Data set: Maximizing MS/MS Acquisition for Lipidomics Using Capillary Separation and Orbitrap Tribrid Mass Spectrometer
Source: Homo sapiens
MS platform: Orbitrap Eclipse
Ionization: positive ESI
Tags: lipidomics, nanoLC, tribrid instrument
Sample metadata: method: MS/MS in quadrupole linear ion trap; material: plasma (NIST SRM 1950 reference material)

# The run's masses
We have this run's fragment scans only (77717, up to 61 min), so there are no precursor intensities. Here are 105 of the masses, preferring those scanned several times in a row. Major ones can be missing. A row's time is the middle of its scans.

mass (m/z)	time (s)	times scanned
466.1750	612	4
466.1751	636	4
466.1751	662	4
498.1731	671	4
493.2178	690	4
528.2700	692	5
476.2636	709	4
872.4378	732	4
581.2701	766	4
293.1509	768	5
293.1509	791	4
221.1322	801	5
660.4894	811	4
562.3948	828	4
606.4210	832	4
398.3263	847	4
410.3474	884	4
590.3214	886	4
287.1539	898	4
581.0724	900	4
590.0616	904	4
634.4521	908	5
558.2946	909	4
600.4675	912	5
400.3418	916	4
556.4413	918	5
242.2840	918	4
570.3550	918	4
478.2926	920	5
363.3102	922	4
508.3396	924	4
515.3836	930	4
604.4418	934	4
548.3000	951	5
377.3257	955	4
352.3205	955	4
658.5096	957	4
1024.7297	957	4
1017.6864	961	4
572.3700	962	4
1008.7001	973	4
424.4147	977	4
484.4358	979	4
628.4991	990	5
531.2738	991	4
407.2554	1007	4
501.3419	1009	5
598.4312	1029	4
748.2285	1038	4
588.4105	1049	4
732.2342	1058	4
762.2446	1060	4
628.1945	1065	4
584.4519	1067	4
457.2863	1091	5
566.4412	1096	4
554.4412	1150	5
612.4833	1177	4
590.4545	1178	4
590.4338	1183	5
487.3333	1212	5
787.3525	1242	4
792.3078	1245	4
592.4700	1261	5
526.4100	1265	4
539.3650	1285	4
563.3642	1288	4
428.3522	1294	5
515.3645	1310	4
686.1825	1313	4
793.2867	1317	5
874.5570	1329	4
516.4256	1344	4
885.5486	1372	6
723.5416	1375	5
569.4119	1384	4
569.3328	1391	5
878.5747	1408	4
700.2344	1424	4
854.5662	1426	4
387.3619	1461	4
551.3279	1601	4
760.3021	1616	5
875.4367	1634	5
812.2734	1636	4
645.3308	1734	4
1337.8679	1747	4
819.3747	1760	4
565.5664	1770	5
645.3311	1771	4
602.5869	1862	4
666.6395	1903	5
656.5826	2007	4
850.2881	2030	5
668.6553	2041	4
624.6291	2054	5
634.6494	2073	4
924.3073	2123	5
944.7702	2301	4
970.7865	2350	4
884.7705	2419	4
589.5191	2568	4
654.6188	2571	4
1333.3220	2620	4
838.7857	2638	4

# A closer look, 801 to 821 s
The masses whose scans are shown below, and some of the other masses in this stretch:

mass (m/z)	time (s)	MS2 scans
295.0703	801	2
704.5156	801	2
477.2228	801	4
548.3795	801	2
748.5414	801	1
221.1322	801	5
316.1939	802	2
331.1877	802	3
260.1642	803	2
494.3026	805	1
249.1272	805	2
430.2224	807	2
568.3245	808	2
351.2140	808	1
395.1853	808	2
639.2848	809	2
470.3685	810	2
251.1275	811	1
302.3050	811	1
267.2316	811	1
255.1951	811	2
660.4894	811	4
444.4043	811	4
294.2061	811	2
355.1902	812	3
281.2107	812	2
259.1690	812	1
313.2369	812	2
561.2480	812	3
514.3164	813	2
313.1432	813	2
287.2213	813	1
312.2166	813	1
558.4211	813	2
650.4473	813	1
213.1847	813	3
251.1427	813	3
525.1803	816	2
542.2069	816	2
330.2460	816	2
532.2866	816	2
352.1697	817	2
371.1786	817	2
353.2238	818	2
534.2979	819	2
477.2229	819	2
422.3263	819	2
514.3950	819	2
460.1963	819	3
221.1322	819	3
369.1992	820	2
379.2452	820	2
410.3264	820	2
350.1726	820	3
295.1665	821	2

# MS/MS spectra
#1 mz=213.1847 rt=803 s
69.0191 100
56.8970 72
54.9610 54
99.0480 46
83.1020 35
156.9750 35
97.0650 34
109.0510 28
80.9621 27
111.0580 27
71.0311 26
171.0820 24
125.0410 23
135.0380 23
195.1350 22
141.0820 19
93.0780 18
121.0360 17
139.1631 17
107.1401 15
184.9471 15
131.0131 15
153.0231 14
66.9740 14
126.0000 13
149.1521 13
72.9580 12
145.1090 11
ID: Best ion formula, uncertain: C13H25O2+. Much of the strong signal is not assigned to this ion.

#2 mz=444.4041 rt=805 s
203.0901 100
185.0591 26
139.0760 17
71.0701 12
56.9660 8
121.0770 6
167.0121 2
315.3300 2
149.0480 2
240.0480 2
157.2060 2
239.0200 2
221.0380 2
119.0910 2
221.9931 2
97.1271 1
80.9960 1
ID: The ion is C26H54NO4+. A better scan would help confirm this. Much of the strong signal is not assigned to this ion.

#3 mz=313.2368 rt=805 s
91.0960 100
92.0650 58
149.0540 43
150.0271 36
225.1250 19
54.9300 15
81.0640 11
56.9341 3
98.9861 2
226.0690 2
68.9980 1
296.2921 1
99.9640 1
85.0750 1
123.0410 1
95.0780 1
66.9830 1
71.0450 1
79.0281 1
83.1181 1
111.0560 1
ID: Best ion formula, uncertain: C18H33O4+. Another ion of the same compound would help confirm this. Much of the strong signal is not assigned to this ion.

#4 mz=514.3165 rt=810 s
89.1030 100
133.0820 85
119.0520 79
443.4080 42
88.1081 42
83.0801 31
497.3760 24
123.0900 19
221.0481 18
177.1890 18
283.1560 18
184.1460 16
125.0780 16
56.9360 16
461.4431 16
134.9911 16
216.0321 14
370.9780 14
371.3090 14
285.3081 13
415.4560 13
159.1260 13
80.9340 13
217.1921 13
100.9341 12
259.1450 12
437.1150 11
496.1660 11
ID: Best ion formula, uncertain: C30H44NO6+. A better scan would help confirm this. Much of the strong signal is not assigned to this ion.

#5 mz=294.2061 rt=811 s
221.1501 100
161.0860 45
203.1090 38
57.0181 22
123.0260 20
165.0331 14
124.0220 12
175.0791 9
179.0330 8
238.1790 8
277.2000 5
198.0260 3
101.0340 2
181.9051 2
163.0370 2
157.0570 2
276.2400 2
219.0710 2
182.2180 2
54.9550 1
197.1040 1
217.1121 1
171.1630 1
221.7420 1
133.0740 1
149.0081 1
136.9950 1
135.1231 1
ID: Best ion formula, uncertain: C17H28NO3+. Much of the strong signal is not assigned to this ion.

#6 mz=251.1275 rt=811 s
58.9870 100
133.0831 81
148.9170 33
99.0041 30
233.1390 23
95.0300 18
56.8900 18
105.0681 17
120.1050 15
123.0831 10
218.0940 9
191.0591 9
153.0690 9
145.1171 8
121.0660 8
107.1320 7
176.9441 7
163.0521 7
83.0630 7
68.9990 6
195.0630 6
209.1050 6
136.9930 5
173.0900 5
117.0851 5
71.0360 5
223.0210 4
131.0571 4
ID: The ion is C14H19O4+. A better scan would help confirm this. Much of the strong signal is not assigned to this ion.

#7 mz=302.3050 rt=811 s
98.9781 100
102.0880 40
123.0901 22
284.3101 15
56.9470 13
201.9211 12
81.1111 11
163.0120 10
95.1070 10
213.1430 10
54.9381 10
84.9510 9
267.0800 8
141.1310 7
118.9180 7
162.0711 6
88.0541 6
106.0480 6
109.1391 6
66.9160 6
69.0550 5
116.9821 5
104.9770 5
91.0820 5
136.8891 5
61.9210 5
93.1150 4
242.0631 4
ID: Best ion formula, uncertain: C18H40NO2+.

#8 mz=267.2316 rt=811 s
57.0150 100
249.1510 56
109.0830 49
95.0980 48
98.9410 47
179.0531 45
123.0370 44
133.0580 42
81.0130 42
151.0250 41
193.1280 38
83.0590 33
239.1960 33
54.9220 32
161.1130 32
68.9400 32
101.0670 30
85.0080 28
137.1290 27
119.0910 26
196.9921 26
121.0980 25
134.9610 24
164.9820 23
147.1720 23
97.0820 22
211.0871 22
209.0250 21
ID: No annotation.

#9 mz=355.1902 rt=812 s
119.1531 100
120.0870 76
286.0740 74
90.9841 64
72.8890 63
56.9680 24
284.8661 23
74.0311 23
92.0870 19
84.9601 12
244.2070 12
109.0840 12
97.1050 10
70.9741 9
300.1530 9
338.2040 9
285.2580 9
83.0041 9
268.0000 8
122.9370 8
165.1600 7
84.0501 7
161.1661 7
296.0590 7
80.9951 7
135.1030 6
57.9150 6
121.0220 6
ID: Reads as siloxane background ion. A better scan would help confirm this.

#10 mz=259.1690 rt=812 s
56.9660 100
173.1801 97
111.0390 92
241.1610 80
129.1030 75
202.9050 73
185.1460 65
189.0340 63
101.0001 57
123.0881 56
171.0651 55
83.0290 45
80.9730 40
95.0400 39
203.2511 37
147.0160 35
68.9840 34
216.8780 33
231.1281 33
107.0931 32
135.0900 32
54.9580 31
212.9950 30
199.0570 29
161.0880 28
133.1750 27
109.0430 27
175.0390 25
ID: Not annotated.

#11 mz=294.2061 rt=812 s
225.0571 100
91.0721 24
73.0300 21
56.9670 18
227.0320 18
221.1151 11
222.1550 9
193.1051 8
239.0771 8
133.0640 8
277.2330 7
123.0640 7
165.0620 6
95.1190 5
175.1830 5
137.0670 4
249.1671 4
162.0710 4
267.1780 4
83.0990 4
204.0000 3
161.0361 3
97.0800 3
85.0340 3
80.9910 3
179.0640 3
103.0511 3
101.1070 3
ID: Best ion formula, uncertain: C17H28NO3+. A better scan would help confirm this. Much of the strong signal is not assigned to this ion.

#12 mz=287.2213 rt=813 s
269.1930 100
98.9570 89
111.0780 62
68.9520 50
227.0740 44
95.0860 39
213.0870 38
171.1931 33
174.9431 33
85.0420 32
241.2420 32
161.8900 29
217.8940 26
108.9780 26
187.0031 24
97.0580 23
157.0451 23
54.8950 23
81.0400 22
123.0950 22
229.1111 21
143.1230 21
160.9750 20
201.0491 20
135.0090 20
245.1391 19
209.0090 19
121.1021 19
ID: Best ion formula, uncertain: C16H31O4+. A better scan would help confirm this. Much of the strong signal is not assigned to this ion.

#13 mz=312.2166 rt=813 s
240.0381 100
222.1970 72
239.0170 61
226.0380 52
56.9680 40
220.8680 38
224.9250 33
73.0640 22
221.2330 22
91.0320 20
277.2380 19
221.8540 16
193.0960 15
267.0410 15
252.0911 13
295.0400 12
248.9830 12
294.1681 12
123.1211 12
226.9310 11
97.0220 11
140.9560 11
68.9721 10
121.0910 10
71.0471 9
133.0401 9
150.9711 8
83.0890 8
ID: Best ion formula, uncertain: C17H30NO4+. Much of the strong signal is not assigned to this ion.

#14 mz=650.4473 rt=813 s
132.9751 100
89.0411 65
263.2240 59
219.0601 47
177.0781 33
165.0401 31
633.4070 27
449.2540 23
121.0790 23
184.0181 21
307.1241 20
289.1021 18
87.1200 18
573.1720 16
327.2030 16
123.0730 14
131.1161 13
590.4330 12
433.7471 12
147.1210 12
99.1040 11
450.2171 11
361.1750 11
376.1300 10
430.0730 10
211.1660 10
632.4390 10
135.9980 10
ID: Best ion formula, uncertain: C33H64NO11+. A better scan would help confirm this. Much of the strong signal is not assigned to this ion.

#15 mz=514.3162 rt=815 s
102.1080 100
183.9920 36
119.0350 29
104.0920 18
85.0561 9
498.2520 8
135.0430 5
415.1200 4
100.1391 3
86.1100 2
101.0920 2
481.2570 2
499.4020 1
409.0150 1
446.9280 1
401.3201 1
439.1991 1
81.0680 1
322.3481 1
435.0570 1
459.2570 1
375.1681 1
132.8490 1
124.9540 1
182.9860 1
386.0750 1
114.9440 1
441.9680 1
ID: Best ion formula, uncertain: C30H44NO6+. A better scan would help confirm this. Much of the strong signal is not assigned to this ion.

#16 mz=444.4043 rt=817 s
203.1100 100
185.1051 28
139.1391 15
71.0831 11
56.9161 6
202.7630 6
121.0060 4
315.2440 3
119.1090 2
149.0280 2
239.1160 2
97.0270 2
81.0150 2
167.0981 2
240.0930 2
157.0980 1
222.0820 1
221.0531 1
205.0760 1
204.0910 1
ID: Best ion formula, uncertain: C26H54NO4+. A better scan would help confirm this. Much of the strong signal is not assigned to this ion.

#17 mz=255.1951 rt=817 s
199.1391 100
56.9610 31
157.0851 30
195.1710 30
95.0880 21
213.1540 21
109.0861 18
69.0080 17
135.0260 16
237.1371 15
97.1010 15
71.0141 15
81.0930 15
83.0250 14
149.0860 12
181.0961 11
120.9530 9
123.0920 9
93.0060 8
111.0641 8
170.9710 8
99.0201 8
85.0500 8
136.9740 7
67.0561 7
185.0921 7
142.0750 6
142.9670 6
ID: Likely formula C15H26O3 ([M+H]+, ion C15H27O3+). Much of the strong signal is not assigned to this ion.

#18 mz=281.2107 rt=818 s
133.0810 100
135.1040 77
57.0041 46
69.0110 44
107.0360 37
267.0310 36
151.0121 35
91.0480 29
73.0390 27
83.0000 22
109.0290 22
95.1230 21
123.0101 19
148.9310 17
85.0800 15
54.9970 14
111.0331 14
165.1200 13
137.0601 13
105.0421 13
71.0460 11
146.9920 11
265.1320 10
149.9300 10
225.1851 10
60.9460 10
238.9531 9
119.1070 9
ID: Not annotated.

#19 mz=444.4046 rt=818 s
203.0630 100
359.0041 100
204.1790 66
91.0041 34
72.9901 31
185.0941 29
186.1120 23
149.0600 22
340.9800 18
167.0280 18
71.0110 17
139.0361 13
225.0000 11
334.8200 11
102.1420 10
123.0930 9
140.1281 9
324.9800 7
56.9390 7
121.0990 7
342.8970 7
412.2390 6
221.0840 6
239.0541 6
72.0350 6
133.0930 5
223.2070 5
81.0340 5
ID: Best ion formula, uncertain: C26H54NO4+. Much of the strong signal is not assigned to this ion.

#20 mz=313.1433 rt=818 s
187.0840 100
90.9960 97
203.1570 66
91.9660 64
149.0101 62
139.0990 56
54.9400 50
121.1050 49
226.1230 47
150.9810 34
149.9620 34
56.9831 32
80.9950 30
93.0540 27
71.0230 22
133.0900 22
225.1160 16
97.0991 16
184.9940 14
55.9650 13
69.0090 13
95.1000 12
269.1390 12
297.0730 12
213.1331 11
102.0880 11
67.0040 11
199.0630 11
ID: The ion is C19H21O4+. A better scan would help confirm this. Much of the strong signal is not assigned to this ion.

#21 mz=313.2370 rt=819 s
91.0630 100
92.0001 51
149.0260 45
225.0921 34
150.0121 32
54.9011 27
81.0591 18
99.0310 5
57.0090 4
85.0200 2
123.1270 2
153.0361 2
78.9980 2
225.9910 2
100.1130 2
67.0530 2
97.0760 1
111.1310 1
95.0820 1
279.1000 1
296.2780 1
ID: Best ion formula, uncertain: C18H33O4+. Another ion of the same compound would help confirm this. Much of the strong signal is not assigned to this ion.

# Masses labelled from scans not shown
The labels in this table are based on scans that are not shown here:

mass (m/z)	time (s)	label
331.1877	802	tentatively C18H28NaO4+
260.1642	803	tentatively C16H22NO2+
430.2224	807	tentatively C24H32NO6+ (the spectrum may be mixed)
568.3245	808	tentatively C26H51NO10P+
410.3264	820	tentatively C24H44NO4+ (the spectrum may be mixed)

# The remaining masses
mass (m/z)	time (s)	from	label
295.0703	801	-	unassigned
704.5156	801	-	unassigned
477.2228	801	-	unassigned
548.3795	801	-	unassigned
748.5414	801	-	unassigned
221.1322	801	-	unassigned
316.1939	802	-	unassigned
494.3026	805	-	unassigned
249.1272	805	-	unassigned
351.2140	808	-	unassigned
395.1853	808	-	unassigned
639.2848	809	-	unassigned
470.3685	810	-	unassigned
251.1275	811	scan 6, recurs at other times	probably C14H19O4+ (the spectrum may be mixed) (perhaps background, or a peak's tail)
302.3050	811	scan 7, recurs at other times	tentatively C18H40NO2+ (perhaps background, or a peak's tail)
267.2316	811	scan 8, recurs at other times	unassigned (perhaps background, or a peak's tail)
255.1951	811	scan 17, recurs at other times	probably C15H26O3 [M+H]+ (the spectrum may be mixed) (perhaps background, or a peak's tail)
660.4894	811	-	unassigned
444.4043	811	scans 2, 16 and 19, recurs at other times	probably C26H54NO4+ (the spectrum may be mixed) (perhaps background, or a peak's tail)
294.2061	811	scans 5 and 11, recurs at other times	tentatively C17H28NO3+ (the spectrum may be mixed) (perhaps background, or a peak's tail)
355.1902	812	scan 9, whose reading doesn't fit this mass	unassigned
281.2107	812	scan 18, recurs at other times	unassigned (perhaps background, or a peak's tail)
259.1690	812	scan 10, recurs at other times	unassigned (perhaps background, or a peak's tail)
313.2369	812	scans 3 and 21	tentatively C18H33O4+ (the spectrum may be mixed)
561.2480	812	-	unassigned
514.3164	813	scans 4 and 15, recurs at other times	tentatively C30H44NO6+ (the spectrum may be mixed) (perhaps background, or a peak's tail)
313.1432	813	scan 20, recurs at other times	probably C19H21O4+ (the spectrum may be mixed) (perhaps background, or a peak's tail)
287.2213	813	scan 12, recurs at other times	tentatively C16H31O4+ (the spectrum may be mixed) (perhaps background, or a peak's tail)
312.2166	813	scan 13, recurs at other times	tentatively C17H30NO4+ (the spectrum may be mixed) (perhaps background, or a peak's tail)
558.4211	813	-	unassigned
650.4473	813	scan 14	tentatively C33H64NO11+ (the spectrum may be mixed)
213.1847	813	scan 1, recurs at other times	tentatively C13H25O2+ (the spectrum may be mixed) (perhaps background, or a peak's tail)
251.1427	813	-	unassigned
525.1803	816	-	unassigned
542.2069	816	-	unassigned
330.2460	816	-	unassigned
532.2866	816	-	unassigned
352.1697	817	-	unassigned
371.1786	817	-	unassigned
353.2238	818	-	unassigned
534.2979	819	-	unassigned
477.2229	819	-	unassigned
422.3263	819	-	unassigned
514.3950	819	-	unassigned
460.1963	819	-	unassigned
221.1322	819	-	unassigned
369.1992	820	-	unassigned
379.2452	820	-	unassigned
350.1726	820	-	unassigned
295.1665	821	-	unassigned